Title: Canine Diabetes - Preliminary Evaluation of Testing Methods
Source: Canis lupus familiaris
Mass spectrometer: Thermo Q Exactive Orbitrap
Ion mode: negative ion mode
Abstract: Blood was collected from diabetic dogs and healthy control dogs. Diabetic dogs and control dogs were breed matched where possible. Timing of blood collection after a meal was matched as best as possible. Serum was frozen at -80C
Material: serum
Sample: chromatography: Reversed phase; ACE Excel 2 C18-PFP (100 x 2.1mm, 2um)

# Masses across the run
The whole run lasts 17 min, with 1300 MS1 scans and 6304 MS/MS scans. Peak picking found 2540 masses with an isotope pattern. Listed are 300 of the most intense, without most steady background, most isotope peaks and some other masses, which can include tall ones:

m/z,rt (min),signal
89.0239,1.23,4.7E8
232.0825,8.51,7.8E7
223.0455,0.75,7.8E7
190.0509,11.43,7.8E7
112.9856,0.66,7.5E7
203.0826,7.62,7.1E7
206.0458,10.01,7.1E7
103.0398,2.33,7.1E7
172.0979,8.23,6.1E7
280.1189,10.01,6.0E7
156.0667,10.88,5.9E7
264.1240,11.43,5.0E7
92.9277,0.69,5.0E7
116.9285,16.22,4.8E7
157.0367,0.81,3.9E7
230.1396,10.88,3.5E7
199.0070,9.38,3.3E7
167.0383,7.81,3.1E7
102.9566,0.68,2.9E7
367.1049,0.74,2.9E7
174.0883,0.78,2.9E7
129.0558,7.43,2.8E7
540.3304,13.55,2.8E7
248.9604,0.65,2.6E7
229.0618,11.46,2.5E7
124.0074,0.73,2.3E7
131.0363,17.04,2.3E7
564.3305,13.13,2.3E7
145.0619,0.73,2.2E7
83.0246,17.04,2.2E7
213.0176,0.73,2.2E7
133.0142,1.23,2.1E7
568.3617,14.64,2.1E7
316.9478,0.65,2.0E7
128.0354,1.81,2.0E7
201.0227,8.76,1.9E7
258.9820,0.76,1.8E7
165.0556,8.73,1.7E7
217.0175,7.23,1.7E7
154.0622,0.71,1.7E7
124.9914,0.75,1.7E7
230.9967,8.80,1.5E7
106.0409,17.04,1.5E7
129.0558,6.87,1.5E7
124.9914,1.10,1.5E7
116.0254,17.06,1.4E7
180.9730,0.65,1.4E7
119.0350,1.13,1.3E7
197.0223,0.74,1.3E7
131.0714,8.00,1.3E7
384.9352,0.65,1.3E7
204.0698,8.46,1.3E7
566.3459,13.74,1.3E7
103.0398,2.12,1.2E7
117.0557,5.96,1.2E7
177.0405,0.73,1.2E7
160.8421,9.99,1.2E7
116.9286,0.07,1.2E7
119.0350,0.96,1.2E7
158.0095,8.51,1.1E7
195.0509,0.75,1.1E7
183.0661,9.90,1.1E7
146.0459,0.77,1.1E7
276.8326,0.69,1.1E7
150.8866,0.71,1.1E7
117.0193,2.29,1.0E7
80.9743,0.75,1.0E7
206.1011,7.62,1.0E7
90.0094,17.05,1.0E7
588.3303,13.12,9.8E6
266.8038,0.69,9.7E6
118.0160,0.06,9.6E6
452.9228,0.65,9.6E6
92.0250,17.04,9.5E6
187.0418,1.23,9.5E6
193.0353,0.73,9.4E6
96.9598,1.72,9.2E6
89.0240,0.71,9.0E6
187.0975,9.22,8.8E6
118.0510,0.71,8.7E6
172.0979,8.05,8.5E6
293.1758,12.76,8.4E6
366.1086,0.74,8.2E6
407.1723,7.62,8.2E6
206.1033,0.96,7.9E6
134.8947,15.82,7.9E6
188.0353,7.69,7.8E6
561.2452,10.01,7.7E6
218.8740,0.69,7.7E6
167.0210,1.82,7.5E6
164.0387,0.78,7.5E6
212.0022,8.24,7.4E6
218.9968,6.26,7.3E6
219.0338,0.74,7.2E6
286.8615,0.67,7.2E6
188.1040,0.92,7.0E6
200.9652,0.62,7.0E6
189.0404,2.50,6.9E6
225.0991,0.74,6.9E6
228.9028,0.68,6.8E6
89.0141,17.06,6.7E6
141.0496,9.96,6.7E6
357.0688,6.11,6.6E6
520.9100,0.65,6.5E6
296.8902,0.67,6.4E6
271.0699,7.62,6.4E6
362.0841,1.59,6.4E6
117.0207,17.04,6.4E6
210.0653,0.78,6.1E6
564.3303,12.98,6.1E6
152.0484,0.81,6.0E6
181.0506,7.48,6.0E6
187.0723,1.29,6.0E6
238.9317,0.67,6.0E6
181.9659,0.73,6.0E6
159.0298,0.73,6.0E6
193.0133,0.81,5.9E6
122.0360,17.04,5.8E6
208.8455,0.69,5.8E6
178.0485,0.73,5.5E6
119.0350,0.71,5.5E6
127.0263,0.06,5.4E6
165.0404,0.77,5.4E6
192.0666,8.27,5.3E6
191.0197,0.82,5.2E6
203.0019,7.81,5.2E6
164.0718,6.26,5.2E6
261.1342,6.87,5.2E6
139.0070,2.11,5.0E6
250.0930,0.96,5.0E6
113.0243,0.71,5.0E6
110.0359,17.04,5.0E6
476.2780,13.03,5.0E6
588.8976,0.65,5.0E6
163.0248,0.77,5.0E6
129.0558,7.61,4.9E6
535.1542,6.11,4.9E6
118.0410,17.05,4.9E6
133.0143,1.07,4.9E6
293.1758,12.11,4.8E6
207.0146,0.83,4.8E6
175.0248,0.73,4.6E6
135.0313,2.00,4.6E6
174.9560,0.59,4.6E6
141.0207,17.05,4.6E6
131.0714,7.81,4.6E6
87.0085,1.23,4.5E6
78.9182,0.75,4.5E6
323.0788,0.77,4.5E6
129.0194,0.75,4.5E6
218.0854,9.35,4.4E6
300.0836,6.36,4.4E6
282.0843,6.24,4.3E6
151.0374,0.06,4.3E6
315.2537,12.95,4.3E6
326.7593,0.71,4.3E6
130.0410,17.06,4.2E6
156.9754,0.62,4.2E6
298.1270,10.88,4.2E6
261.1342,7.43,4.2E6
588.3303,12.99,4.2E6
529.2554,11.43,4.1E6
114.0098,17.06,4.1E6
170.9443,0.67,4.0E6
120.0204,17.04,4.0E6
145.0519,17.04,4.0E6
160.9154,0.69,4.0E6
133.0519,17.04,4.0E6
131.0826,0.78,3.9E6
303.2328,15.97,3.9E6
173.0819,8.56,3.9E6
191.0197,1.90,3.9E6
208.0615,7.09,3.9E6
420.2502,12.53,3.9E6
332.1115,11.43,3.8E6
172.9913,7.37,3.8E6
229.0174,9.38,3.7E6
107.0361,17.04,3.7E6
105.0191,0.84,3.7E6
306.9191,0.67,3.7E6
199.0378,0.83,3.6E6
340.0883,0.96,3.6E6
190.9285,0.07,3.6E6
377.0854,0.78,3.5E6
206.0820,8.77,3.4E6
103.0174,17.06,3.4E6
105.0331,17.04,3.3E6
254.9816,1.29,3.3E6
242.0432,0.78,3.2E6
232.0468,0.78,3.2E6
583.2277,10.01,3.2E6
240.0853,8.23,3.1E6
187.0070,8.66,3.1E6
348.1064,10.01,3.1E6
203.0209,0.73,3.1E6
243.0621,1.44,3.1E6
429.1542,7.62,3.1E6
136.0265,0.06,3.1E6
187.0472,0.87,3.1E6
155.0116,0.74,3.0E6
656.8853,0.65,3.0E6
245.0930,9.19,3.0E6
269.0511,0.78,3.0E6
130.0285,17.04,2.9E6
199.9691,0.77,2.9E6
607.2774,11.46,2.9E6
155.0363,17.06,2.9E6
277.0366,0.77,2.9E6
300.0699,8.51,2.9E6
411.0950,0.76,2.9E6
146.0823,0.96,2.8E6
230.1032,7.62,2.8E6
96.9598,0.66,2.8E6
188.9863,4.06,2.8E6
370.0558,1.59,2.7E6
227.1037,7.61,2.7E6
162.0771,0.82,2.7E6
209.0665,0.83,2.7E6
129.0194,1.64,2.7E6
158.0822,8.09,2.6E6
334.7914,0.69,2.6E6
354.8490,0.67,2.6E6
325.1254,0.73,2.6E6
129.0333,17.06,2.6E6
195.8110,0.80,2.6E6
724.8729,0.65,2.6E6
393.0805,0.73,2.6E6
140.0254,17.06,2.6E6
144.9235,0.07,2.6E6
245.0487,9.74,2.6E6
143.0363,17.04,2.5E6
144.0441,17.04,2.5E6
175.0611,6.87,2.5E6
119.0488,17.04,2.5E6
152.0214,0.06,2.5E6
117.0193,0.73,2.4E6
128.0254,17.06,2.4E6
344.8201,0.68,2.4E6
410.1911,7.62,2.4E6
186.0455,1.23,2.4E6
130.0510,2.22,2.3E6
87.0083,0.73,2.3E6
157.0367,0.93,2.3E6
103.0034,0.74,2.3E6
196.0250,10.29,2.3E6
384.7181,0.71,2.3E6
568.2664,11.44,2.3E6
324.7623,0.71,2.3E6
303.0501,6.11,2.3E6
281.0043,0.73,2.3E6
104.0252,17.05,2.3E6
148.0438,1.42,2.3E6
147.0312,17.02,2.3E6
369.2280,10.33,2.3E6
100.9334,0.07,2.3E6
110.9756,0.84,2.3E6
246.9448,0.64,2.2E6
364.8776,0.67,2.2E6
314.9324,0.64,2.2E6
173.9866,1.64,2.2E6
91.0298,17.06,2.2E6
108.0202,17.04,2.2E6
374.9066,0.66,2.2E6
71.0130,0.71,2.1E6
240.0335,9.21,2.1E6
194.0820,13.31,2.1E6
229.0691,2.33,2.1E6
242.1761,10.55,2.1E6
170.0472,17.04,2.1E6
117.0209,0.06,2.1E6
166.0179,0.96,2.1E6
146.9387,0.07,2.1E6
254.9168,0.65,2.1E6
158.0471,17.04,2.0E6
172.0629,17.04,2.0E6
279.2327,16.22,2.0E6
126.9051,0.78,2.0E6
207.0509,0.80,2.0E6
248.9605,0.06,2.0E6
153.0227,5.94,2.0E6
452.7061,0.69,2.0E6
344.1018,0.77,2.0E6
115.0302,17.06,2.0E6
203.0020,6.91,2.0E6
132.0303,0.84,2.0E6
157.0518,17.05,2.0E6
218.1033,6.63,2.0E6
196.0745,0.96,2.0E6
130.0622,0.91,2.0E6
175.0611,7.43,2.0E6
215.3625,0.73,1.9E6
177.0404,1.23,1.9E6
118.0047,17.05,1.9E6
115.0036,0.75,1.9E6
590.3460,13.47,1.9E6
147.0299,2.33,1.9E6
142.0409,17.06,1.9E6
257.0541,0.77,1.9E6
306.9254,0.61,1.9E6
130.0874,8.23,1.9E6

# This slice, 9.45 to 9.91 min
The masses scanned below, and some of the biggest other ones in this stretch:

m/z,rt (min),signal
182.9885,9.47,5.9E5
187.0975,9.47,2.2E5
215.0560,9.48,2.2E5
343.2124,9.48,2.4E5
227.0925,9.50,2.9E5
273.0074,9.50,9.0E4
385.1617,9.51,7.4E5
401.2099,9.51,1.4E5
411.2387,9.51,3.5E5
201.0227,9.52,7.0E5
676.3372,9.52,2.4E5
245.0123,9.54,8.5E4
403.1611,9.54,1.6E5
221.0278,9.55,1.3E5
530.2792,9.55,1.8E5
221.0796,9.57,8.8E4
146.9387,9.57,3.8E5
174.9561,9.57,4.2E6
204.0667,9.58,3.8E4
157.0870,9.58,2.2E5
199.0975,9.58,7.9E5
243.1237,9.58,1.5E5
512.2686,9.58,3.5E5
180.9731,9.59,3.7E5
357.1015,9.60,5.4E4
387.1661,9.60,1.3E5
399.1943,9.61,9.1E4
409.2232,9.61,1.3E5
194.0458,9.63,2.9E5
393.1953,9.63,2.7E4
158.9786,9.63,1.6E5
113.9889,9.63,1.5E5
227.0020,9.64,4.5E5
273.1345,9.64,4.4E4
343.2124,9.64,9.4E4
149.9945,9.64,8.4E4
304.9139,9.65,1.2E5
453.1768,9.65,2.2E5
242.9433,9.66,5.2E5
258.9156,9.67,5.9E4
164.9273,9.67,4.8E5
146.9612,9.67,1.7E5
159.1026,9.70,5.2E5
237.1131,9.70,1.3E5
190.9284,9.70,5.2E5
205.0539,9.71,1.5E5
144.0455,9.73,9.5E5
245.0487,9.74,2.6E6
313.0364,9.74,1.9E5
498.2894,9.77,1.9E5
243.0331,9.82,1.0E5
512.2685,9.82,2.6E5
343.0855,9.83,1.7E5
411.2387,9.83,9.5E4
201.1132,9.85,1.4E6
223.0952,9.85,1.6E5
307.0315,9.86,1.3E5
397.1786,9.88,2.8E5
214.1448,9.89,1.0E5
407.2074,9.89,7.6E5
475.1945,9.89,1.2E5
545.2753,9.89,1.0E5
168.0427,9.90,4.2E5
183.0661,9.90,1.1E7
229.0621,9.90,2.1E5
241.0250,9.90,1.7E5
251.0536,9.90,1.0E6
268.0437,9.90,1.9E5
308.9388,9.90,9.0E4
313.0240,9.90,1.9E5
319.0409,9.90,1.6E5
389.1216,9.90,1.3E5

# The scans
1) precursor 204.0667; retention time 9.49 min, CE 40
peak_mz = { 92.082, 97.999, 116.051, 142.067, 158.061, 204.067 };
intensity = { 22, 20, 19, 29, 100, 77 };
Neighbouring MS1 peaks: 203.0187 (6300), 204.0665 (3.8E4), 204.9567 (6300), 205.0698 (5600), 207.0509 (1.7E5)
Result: The ion is C11H10NO3-. Confidence 1.00.
Peaks: 204.067: C11H10NO3- (precursor) | 158.061: C10H8NO- | 142.067: C10H8N- | 116.051: C8H6N-

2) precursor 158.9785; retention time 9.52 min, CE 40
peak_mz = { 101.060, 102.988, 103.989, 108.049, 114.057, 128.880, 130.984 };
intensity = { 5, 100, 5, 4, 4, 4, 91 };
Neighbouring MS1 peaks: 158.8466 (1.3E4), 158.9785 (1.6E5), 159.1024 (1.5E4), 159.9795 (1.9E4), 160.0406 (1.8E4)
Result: Reads as magnesium adduct ion (MgC3H3O6-). This scan alone may not settle the call. Confidence 0.84.

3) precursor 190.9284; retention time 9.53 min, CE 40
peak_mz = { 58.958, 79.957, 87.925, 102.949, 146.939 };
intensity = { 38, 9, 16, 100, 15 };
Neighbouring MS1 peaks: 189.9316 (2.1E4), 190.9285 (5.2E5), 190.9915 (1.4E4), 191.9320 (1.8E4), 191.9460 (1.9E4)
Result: Reads as inorganic or metal-containing ion. Confidence 0.80.

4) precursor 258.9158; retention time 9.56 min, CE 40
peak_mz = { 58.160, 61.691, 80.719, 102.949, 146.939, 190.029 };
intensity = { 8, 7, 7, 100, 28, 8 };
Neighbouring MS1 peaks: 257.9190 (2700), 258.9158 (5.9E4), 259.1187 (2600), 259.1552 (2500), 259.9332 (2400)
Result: Reads as inorganic or metal-containing ion. This scan alone may not settle the call. Confidence 0.78.

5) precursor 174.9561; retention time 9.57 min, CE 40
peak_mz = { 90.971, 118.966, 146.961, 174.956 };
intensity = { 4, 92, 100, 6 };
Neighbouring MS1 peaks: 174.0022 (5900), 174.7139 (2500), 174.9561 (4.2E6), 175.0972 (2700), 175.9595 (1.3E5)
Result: Reads as calcium adduct ion (CaC3H3O6-). Confidence 0.89.

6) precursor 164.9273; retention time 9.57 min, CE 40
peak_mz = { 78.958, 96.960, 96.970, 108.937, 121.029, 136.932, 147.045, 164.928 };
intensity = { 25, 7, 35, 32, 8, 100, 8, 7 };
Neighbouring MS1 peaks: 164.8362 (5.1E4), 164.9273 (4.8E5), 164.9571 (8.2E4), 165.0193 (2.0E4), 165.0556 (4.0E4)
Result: Reads as inorganic or metal-containing ion. Confidence 0.80.

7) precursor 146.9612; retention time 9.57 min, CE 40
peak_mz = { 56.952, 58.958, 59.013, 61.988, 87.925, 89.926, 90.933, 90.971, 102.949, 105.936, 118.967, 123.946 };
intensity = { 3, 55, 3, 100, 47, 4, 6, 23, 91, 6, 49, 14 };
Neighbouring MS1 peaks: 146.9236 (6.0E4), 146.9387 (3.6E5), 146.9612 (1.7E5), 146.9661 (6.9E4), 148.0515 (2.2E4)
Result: Reads as inorganic or metal-containing ion. Confidence 0.80. The spectrum may be mixed.

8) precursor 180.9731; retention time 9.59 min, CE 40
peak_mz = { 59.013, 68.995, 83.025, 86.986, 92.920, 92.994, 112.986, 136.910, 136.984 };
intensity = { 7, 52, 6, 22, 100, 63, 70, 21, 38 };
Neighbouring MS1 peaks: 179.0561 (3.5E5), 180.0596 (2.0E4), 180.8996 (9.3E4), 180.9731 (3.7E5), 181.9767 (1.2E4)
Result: Tentative composition C3HF3NaO4-. This ion alone may not settle the call. Confidence 0.84.
Peaks: 136.984: C2HF3NaO2- | 112.986: C2F3O2- | 86.986: CHFNaO2- | 68.995: CF3-

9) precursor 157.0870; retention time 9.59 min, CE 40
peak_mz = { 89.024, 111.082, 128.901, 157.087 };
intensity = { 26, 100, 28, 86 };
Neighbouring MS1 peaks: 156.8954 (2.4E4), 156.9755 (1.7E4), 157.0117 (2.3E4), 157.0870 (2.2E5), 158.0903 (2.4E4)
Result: The ion is C8H13O3-. Confidence 0.99.
Peaks: 157.087: C8H13O3- (precursor) | 111.082: C7H11O- | 89.024: C3H5O3-

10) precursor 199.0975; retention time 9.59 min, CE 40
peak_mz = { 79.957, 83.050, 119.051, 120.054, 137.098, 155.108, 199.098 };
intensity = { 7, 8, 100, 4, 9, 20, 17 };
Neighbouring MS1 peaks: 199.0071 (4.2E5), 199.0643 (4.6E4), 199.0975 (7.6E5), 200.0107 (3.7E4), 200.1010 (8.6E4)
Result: Ion C10H15O4-, likely [M-H]- of C10H16O4; structure open. Confidence 0.80.
Peaks: 199.098: C10H15O4- (precursor) | 155.108: C9H15O2- | 137.098: C9H13O- | 119.051: C8H7O- | 83.050: C5H7O-

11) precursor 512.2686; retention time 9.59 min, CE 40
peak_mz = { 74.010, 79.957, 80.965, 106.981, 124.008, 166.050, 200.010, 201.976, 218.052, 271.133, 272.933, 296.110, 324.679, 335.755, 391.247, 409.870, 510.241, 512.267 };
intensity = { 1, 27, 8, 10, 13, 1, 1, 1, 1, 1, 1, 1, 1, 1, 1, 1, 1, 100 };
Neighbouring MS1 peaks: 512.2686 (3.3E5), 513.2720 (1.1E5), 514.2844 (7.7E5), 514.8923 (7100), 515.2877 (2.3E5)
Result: Ion C26H42NO7S-, likely [M-H]- of C26H43NO7S; structure open. Confidence 0.95. Class: Steroids and steroid derivatives.
Peaks: 512.267: C26H42NO7S- (precursor) | 271.133: C17H19O3- | 124.008: C2H6NO3S- | 106.981: C2H3O3S- | 80.965: HO3S-
Possible structures for C26H43NO7S [M-H]- (probability): CC(C=CC(=O)NCCS(=O)(=O)O)C1CCC2C3C(O)C(O)C4CC(O)CCC4(C)C3CCC12C 0.09 | CC(CCC(=O)NCCS(=O)(=O)O)C1CCC2C3C(O)C=C4CC(O)CCC4(C)C3CC(O)C12C (in silico) 0.04 | something else 0.87

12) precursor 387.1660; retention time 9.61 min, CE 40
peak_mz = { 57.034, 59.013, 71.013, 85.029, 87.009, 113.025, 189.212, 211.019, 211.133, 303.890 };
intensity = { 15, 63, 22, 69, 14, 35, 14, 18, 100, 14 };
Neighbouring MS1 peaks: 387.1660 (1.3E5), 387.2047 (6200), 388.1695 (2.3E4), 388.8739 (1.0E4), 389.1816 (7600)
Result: Ion C18H27O9-, likely [M-H]- of C18H28O9; structure open. Confidence 0.93.
Peaks: 211.133: C12H19O3- | 113.025: C5H5O3- | 87.009: C3H3O3- | 85.029: C4H5O2- | 71.013: C3H3O2- | 59.013: C2H3O2- | 57.034: C3H5O-

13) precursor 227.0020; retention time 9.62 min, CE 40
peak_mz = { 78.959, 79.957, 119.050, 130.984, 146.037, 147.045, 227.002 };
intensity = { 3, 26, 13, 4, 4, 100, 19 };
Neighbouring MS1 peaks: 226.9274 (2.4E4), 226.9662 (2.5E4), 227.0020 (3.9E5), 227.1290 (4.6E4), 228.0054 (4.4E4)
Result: Ion C9H7O5S-, likely [M-H]- of C9H8O5S; structure open. Confidence 0.99.
Peaks: 227.002: C9H7O5S- (precursor) | 147.045: C9H7O2- | 119.050: C8H7O-
Possible structures for C9H8O5S [M-H]- (probability): {4-[(1E)-3-oxoprop-1-en-1-yl]phenyl}oxidanesulfonic acid, O=CC=Cc1ccc(OS(=O)(=O)O)cc1 0.10 | something else 0.90

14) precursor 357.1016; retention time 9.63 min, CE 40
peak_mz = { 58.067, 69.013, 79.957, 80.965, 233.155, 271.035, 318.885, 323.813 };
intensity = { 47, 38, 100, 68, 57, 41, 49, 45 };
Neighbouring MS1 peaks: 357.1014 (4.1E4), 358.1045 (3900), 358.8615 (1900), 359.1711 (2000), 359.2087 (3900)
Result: [M-H]- of C16H22O7S; best candidate, uncertain: Cc1c(C)c2c(c(C)c1OS(=O)(=O)O)CCC(C)(CCC(=O)O)O2. This scan alone may not settle the call. Confidence 0.62.
Peaks: 233.155: C15H21O2- | 80.965: HO3S-
Possible structures for C16H22O7S [M-H]- (probability): Cc1c(C)c2c(c(C)c1OS(=O)(=O)O)CCC(C)(CCC(=O)O)O2 0.62 | Cc1c(C)c(OS(=O)(=O)O)c(C)c(CCC2(C)CCC(=O)O2)c1O 0.08 | something else 0.30

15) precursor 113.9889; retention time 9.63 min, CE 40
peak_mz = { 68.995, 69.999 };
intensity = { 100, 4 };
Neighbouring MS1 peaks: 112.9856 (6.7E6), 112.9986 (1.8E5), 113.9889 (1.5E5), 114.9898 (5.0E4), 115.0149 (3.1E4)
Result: [M-H]- of C2HF3O2, probably Trifluoroacetic acid, O=C(O)C(F)(F)F. Confidence 0.77. Class: Carboxylic acids and derivatives. What was isolated is the M+1 isotope of that ion.

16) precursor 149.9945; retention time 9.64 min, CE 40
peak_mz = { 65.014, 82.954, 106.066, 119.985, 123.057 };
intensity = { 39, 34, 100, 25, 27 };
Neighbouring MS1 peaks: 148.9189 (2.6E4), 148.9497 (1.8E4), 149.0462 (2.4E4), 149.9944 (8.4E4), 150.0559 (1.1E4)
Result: Mass differences fit CH2O to 119.985.

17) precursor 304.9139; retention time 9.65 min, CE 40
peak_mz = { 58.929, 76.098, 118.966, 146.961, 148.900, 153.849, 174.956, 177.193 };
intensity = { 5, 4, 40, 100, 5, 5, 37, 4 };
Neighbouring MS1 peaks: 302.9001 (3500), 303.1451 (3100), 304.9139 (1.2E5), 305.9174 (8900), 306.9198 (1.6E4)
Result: Reads as inorganic or metal-containing ion. Confidence 0.80.

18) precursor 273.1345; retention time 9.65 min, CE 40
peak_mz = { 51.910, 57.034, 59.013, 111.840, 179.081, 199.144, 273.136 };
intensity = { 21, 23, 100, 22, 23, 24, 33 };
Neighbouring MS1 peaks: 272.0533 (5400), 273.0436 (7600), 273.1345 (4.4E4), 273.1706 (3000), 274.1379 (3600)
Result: Tentative composition C13H21O6-. Confidence 0.51.
Peaks: 273.136: C13H21O6- (precursor) | 59.013: C2H3O2- | 57.034: C3H5O-

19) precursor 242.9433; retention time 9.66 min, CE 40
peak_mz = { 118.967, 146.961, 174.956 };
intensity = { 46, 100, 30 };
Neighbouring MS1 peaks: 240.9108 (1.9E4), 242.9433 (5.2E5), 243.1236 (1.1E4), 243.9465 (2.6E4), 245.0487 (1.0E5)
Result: Reads as inorganic or metal-containing ion. This scan alone may not settle the call. Confidence 0.78.

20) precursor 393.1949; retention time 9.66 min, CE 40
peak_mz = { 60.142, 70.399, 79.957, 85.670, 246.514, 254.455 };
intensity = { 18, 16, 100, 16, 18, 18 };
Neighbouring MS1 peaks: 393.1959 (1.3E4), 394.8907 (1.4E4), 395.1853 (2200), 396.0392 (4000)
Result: Ion C18H33O7S-, likely [M-H]- of C18H34O7S; structure open. This scan alone may not settle the call. Confidence 0.75.

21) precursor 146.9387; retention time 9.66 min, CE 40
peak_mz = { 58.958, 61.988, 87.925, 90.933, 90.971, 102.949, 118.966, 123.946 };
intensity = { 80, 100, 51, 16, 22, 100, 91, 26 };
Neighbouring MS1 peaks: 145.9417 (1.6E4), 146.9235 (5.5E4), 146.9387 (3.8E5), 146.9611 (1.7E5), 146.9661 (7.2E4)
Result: Reads as inorganic or metal-containing ion. Confidence 0.80.

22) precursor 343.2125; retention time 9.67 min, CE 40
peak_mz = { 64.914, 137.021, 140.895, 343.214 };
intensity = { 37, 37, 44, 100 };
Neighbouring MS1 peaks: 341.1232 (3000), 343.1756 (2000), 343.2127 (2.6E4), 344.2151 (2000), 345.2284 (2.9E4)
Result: Tentative composition C18H31O6-. This scan alone may not settle the call. Much of the strong signal is not assigned to this ion.

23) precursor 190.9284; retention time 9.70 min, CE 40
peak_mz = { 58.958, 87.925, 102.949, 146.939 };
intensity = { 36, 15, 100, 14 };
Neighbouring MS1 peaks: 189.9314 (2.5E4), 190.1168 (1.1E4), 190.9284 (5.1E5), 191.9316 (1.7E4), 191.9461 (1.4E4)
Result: Reads as inorganic or metal-containing ion. Confidence 0.80.

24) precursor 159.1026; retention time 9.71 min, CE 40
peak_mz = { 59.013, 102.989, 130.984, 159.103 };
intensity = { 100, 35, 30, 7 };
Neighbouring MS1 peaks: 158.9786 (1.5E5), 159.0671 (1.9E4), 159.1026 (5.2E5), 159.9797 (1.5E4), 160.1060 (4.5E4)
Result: The ion is C8H15O3-. Confidence 0.98.
Peaks: 159.103: C8H15O3- (precursor) | 59.013: C2H3O2-

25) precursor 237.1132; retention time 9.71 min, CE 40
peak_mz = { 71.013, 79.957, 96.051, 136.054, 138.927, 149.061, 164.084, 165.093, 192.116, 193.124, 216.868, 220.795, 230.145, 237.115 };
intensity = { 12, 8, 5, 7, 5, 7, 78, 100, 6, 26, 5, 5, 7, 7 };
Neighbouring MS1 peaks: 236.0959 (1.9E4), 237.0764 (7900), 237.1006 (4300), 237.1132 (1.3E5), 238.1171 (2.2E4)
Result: Ion C13H17O4-, likely [M-H]- of C13H18O4; structure open. Confidence 0.99. Class: Benzene and substituted derivatives.
Peaks: 237.115: C13H17O4- (precursor) | 193.124: C12H17O2- | 165.093: C10H13O2- | 164.084: C10H12O2-• | 149.061: C9H9O2- | 71.013: C3H3O2-
Possible structures for C13H18O4 [M-H]- (probability): 2-(3-tert-butyl-4-hydroxyphenoxy)propanoic acid, CC(Oc1ccc(O)c(C(C)(C)C)c1)C(=O)O 0.39 | something else 0.61

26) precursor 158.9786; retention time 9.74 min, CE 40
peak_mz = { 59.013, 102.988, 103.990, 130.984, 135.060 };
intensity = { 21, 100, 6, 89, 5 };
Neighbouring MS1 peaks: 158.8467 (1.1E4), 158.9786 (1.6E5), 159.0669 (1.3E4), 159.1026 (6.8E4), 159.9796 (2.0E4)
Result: Reads as magnesium adduct ion (MgC3H3O6-). This scan alone may not settle the call. Confidence 0.84.

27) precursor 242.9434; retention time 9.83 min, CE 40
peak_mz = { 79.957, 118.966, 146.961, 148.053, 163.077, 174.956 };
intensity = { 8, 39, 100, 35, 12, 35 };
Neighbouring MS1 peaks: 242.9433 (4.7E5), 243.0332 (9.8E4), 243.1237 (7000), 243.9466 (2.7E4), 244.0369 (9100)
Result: Reads as inorganic or metal-containing ion. This scan alone may not settle the call. Confidence 0.78.

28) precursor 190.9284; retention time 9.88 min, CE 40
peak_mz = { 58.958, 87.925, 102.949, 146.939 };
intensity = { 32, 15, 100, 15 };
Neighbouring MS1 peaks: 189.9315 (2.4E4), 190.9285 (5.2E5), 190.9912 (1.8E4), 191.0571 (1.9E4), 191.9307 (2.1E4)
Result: Reads as inorganic or metal-containing ion. Confidence 0.80.

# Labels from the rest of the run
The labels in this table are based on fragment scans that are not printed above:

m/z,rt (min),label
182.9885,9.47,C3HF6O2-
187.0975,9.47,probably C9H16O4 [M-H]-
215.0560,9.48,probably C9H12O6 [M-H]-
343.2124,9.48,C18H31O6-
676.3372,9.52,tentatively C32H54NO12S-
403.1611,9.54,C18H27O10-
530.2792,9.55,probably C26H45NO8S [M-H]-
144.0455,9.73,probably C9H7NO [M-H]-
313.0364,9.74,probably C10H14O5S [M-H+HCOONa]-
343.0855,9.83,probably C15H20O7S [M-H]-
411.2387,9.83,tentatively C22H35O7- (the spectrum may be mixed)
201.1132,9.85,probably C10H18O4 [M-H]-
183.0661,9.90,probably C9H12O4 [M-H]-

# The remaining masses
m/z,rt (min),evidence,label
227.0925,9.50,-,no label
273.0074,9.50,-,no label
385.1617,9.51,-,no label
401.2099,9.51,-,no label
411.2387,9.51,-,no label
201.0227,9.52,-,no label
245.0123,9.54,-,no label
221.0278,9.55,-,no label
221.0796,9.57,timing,probably [M+Na-2H]- of the molecule that gives 199.0975 (C10H16O4)
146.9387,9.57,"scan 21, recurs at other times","probably an inorganic or metal-containing ion (perhaps background, or a peak's tail)"
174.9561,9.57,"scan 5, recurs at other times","probably a calcium adduct ion (perhaps background, or a peak's tail)"
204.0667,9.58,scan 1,C11H10NO3-
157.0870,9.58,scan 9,C8H13O3-
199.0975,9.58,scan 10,probably C10H16O4 [M-H]-
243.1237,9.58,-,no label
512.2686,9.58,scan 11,probably C26H43NO7S [M-H]-
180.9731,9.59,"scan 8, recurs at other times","tentatively C3HF3NaO4- (perhaps background, or a peak's tail)"
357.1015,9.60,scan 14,"tentatively Cc1c(C)c2c(c(C)c1OS(=O)(=O)O)CCC(C)(CCC(=O)O)O2, C16H22O7S [M-H]-"
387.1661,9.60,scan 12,probably C18H28O9 [M-H]-
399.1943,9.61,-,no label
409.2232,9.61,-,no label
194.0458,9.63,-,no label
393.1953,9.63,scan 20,probably C18H34O7S [M-H]-
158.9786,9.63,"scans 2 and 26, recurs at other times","probably a magnesium adduct ion (perhaps background, or a peak's tail)"
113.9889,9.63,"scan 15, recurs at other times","perhaps an isotope peak of C2F3O2- (perhaps background, or a peak's tail)"
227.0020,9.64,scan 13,probably C9H8O5S [M-H]-
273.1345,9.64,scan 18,tentatively C13H21O6-
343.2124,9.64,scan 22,tentatively C18H31O6- (the spectrum may be mixed)
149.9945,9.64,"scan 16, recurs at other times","no label (perhaps background, or a peak's tail)"
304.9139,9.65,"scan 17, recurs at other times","probably an inorganic or metal-containing ion (perhaps background, or a peak's tail)"
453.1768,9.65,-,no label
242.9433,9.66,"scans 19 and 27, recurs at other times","probably an inorganic or metal-containing ion (perhaps background, or a peak's tail)"
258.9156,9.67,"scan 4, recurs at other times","probably an inorganic or metal-containing ion (perhaps background, or a peak's tail)"
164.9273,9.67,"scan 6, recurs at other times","probably an inorganic or metal-containing ion (perhaps background, or a peak's tail)"
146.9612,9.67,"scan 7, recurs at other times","probably an inorganic or metal-containing ion (perhaps background, or a peak's tail)"
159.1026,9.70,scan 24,C8H15O3-
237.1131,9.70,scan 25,probably C13H18O4 [M-H]-
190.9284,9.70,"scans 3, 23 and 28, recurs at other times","probably an inorganic or metal-containing ion (perhaps background, or a peak's tail)"
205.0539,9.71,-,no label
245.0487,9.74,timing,probably [M-H]- of the molecule that gives 313.0364 (C10H14O5S)
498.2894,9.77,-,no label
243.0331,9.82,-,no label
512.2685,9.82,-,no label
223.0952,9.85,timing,probably [M+Na-2H]- of the molecule that gives 201.1132 (C10H18O4)
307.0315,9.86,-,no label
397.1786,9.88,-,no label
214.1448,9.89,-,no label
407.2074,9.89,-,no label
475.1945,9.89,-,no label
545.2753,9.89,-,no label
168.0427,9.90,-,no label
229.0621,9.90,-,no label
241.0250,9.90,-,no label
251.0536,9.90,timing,probably [M-H+HCOONa]- of the molecule that gives 183.0661 (C9H12O4)
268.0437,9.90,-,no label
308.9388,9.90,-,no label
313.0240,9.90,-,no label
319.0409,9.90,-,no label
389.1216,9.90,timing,probably [2M+Na-2H]- of the molecule that gives 183.0661 (C9H12O4)

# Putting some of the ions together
- At 9.58 min, 2 masses probably come from one molecule, C10H16O4: 199.0975 [M-H]- and 221.0796 [M+Na-2H]-.
- At 9.74 min, 2 masses probably come from one molecule, C10H14O5S: 313.0364 [M-H+HCOONa]- and 245.0487 [M-H]-.
- At 9.85 min, 2 masses probably come from one molecule, C10H18O4: 201.1132 [M-H]- and 223.0952 [M+Na-2H]-.
- At 9.90 min, 3 masses probably come from one molecule, C9H12O4: 183.0661 [M-H]-, 251.0536 [M-H+HCOONa]- and 389.1216 [2M+Na-2H]-.